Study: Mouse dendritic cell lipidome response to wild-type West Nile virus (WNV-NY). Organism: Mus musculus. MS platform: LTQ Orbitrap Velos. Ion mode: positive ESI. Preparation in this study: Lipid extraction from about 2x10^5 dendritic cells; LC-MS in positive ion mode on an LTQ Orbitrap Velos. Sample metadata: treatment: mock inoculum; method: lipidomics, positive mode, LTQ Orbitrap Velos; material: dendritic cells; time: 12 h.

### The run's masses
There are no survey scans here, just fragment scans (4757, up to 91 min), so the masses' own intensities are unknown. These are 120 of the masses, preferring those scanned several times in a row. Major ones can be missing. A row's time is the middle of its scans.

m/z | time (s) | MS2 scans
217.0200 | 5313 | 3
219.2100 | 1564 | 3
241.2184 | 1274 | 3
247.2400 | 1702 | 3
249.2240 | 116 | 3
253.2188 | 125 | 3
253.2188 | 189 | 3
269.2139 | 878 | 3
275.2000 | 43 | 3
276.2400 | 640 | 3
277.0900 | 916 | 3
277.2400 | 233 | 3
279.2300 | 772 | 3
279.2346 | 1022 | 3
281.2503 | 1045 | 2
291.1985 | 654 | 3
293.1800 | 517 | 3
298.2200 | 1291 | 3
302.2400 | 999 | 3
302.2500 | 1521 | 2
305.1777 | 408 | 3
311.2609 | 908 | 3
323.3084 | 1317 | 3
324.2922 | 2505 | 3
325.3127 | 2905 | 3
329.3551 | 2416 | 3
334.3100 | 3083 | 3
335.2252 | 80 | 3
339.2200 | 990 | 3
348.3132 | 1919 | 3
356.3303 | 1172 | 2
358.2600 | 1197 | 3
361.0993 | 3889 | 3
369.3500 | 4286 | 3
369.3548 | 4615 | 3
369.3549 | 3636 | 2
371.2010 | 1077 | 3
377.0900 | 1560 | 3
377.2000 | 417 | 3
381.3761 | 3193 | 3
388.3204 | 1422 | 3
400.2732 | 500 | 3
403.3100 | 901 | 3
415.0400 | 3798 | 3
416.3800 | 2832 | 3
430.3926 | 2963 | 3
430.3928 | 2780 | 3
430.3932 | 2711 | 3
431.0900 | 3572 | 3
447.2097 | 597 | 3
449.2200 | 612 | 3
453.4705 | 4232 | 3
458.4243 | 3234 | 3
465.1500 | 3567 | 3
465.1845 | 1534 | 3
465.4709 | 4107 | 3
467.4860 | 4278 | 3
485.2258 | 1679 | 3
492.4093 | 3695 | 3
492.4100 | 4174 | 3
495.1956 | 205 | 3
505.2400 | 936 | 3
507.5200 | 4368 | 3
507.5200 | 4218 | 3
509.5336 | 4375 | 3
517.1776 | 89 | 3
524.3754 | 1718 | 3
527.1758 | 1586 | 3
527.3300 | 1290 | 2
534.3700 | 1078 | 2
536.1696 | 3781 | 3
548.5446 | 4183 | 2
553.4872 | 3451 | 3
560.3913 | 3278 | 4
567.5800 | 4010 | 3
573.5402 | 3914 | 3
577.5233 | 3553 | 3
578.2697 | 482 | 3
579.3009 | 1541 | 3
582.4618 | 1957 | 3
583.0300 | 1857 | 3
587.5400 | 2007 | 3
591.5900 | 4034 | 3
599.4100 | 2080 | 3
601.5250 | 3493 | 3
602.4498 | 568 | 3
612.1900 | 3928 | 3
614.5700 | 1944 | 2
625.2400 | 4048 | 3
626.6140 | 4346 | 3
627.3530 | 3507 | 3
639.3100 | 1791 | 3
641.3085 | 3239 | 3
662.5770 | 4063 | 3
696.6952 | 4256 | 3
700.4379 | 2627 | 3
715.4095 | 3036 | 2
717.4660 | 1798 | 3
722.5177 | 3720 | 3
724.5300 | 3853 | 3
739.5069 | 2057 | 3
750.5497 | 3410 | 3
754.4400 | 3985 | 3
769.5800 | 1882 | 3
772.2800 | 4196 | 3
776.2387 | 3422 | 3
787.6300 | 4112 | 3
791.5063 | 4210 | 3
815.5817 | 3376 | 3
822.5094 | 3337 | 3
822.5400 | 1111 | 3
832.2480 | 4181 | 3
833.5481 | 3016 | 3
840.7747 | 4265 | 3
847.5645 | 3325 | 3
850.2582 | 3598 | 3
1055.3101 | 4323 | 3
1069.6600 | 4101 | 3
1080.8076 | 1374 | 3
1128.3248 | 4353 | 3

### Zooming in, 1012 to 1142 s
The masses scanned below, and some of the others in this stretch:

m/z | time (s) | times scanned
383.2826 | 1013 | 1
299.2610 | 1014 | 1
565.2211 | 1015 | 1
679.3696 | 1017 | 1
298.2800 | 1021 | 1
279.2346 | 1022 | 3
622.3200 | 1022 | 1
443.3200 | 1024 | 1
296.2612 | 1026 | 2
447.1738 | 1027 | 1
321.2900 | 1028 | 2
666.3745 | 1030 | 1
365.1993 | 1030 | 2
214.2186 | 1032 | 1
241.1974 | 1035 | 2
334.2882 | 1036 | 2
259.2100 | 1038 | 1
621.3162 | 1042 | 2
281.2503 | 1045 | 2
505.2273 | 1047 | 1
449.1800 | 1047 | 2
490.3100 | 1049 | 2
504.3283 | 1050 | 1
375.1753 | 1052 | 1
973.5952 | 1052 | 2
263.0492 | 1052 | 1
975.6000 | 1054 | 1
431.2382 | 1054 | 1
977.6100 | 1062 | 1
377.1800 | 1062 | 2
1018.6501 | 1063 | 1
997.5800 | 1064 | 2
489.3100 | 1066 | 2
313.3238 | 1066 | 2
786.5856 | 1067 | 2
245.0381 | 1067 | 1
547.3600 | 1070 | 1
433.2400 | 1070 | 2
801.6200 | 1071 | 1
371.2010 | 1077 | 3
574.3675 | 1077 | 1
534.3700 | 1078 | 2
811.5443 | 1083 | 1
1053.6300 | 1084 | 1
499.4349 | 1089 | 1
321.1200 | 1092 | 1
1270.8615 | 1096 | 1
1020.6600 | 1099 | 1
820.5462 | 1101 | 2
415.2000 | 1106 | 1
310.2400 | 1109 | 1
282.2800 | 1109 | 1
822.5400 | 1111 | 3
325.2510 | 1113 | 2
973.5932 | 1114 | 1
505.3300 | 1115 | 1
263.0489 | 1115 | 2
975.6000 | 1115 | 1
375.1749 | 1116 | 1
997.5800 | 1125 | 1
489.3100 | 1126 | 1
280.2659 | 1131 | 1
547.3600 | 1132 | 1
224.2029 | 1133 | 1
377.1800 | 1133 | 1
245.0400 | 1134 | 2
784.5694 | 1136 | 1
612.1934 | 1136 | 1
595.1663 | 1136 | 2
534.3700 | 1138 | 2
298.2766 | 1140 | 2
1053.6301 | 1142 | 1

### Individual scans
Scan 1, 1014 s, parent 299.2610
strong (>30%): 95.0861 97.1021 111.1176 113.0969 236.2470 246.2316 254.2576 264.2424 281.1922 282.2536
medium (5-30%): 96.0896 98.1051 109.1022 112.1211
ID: Ion formula probably C18H35O3+. This spectrum alone may not be enough to confirm it.

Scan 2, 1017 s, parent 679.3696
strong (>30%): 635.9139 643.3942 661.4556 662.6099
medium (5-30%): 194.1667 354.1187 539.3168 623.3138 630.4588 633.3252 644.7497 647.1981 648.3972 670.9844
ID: Neutral losses: HCl to 643.3942, C2H6O to 633.3252.

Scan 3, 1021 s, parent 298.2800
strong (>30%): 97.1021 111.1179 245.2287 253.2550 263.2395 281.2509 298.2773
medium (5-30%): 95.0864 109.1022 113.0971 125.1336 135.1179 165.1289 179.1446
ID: Small ions: 97.1021 C7H13+, 95.0864 C7H11+.

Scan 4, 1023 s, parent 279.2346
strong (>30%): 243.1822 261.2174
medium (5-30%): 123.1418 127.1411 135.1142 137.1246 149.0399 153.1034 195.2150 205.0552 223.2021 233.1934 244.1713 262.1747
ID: The ion is C18H31O2+. This scan alone may not settle the call. Much of the strong signal is not assigned to this ion.

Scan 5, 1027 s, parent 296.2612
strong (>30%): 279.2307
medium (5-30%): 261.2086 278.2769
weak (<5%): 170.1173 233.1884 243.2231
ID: The ion is C18H34NO2+. This scan alone may not settle the call.

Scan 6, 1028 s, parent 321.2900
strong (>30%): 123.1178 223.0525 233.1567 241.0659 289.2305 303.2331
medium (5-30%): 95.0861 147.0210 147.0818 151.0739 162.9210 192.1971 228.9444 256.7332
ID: Small ions: 123.1178 C9H15+, 95.0861 C7H11+.

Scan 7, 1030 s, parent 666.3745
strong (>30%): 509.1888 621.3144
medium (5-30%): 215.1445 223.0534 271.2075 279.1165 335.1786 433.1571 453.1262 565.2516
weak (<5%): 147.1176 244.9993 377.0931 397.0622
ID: Candidate ion formulas, none certain: C35H58NO7P2+ 0.33. Neutral losses: C2H7N to 621.3144.

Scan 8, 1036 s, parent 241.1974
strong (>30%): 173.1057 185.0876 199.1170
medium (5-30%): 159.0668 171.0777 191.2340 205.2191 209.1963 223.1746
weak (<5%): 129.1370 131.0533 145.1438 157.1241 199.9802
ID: The ion is C18H25+. This scan alone may not settle the call. Much of the strong signal is not assigned to this ion.

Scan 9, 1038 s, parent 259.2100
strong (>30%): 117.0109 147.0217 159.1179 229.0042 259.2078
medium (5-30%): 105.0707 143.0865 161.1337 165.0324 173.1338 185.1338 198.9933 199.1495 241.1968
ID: Fragments: 185.1338 C14H17+, 173.1338 C13H17+, 159.1179 C12H15+, 143.0865 C11H11+. Ion formula probably C18H27O+.

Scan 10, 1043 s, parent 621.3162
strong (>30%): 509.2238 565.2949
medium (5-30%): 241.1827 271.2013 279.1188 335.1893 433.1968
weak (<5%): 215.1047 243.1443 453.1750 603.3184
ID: The ion is C33H51O7P2+. This scan alone may not settle the call. Much of the strong signal is not assigned to this ion.

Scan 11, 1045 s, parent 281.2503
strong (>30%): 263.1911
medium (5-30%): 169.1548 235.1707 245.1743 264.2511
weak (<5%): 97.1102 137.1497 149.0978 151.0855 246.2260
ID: The ion is C18H33O2+. This scan alone may not settle the call. Much of the strong signal is not assigned to this ion.

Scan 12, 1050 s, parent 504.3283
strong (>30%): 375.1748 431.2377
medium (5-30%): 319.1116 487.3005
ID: Fragment formulas: 431.2377 C25H36O4P+, 375.1748 C21H28O4P+. Ion formula probably C29H47NO4P+. Confidence 0.59.
Chance of each structure for C29H43O4P [M+NH4]+: CC(C)(C)c1cc2c(c(C(C)(C)C)c1)OP(=O)(O)Oc1c(cc(C(C)(C)C)cc1C(C)(C)C)C2 0.47; none of these 0.53

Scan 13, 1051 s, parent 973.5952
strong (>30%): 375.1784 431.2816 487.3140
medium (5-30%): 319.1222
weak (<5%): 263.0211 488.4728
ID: Ion C58H87O8P2+, likely [2M+H]+ of C29H43O4P; structure open. Another ion of the same compound would help confirm this. Confidence 0.74.

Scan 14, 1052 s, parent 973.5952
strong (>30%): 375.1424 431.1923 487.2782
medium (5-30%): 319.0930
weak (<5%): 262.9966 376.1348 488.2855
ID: Ion C58H87O8P2+, likely [2M+H]+ of C29H43O4P; structure open. Another ion of the same compound would help confirm this. Confidence 0.76.

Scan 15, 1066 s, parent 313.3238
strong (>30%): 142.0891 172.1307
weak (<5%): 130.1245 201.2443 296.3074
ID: The ion is C19H41N2O+. This scan alone may not settle the call. Much of the strong signal is not assigned to this ion.

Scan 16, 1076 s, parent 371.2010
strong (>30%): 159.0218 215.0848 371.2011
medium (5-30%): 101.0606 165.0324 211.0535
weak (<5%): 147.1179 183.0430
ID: Reads as metal adduct ion. Confidence 0.51.

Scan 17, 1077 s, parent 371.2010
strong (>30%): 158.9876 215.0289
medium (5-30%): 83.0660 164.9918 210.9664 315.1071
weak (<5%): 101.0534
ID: Ion formula probably C19H32O5P+. Another ion of the same compound would help confirm this. Much of the strong signal is not assigned to this ion.

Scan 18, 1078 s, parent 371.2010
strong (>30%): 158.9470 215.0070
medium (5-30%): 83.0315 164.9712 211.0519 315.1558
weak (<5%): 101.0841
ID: Ion formula probably C19H32O5P+. Another ion of the same compound would help confirm this. Much of the strong signal is not assigned to this ion.

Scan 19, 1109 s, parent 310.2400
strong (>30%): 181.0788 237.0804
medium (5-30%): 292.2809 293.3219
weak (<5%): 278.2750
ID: Ion formula probably C18H32NO3+. Much of the strong signal is not assigned to this ion.

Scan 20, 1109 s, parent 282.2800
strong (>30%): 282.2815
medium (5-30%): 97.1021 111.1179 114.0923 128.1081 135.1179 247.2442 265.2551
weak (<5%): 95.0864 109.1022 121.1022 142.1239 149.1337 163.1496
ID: Assigned ions: 265.2551 C18H33O+, 247.2442 C18H31+, 114.0923 C6H12NO+, 97.1021 C7H13+. A weak lead: FA 18:1 amide, C18H35NO, [M+H]+. Confidence 0.53.

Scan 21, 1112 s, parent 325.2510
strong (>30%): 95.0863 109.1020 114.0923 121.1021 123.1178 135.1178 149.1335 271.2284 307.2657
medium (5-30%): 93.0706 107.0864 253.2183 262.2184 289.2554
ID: Ion formula probably C18H33N2O3+. This scan alone may not settle the call. Confidence 0.78.

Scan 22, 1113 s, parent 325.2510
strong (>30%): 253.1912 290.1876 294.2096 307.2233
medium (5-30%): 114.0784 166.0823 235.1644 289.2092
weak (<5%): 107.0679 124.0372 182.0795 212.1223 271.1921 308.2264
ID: Ion formula probably C18H33N2O3+. This scan alone may not settle the call. Much of the strong signal is not assigned to this ion.

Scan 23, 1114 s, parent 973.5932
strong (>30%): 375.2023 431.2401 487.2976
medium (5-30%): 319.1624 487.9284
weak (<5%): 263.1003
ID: Ion C58H87O8P2+, likely [2M+H]+ of C29H43O4P; structure open. Another ion of the same compound would help confirm this. Confidence 0.72.

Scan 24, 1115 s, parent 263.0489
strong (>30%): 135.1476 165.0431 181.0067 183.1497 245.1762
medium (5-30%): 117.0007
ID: Ion formula probably C13H12O4P+. This scan alone may not settle the call.

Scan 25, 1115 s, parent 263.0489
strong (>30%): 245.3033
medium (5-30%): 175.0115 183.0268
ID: Ion formula probably C13H12O4P+. This scan alone may not settle the call.

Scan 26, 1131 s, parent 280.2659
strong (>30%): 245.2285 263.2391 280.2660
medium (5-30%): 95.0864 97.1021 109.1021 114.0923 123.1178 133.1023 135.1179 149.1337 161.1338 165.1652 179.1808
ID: Peaks explained: 263.2391 C18H31O+, 245.2285 C18H29+, 123.1178 C9H15+, 114.0923 C6H12NO+, 109.1021 C8H13+, 95.0864 C7H11+. Likely the lipid FA 18:2 amide (C18H33NO, [M+H]+). Confidence 0.71.

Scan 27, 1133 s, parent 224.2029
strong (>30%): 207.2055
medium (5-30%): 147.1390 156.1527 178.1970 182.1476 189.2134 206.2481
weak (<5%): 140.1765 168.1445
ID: Ion formula probably C14H26NO+. Much of the strong signal is not assigned to this ion.

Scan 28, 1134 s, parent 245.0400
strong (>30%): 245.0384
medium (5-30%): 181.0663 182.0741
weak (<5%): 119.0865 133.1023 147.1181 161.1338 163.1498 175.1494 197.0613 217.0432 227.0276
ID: No confident match or formula.

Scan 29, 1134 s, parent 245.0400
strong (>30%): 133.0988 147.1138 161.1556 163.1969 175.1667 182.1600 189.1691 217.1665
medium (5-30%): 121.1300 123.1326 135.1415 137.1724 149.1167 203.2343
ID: Unassigned.

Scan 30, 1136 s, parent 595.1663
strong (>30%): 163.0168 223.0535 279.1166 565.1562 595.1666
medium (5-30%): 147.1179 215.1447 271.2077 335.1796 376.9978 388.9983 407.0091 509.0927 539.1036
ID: Neutral losses: CH2O to 565.1562, C4H8 to 539.1036. Small ions: 147.1179 C11H15+.

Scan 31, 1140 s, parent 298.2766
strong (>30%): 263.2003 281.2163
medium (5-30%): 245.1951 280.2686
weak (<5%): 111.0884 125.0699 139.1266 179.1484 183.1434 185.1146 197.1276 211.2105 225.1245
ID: The ion is C18H36NO2+. Much of the strong signal is not assigned to this ion.

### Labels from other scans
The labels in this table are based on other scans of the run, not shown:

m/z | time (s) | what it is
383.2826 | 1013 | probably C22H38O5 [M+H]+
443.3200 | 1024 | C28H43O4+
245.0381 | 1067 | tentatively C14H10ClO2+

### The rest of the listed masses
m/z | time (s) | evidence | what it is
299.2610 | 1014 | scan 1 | tentatively C18H35O3+
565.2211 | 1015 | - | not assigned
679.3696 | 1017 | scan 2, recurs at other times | not assigned (perhaps background, or a peak's tail)
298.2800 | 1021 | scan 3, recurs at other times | not assigned (perhaps background, or a peak's tail)
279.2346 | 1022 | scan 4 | probably C18H31O2+ (the spectrum may be mixed)
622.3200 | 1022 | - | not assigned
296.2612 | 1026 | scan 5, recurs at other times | probably C18H34NO2+ (perhaps background, or a peak's tail)
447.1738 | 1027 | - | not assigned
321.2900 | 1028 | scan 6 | not assigned
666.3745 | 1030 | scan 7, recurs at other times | not assigned (perhaps background, or a peak's tail)
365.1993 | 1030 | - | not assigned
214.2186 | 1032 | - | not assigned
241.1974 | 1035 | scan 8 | probably C18H25+ (the spectrum may be mixed)
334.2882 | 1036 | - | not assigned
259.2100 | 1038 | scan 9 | tentatively C18H27O+
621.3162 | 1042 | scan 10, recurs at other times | probably C33H51O7P2+ (the spectrum may be mixed) (perhaps background, or a peak's tail)
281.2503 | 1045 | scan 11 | probably C18H33O2+ (the spectrum may be mixed)
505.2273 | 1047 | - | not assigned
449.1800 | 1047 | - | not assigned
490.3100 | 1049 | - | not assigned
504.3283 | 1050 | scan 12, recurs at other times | tentatively C29H47NO4P+ (perhaps background, or a peak's tail)
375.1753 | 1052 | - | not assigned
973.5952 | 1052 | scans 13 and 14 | probably C29H43O4P [2M+H]+
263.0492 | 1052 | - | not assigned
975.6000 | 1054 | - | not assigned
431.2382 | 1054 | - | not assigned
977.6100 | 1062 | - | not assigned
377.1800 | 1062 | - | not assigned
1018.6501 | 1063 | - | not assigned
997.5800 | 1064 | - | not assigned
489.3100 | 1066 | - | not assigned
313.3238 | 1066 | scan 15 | probably C19H41N2O+ (the spectrum may be mixed)
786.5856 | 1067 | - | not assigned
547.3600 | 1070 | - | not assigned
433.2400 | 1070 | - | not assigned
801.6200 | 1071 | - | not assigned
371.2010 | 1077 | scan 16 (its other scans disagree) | probably a metal adduct ion
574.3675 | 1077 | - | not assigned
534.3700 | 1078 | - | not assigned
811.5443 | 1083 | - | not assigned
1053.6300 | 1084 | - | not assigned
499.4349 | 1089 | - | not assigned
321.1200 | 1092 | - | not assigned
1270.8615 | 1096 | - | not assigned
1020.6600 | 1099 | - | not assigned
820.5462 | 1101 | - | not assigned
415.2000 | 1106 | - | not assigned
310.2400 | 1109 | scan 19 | tentatively C18H32NO3+ (the spectrum may be mixed)
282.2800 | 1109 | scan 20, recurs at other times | tentatively FA 18:1 amide, C18H35NO [M+H]+, usually a lab contaminant (perhaps background, or a peak's tail)
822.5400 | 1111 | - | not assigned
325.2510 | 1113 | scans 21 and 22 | tentatively C18H33N2O3+
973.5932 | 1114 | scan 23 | probably C29H43O4P [2M+H]+
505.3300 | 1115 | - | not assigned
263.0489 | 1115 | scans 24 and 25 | tentatively C13H12O4P+
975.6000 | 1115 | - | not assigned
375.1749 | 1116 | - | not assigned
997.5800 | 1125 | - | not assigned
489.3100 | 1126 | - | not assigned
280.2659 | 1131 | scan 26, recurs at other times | likely FA 18:2 amide, C18H33NO [M+H]+ (perhaps background, or a peak's tail)
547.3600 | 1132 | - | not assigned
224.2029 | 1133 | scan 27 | tentatively C14H26NO+ (the spectrum may be mixed)
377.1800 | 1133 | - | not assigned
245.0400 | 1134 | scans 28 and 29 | not assigned
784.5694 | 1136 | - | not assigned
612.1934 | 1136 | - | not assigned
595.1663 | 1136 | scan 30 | not assigned
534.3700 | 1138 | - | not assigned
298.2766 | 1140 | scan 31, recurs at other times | probably C18H36NO2+ (the spectrum may be mixed) (perhaps background, or a peak's tail)
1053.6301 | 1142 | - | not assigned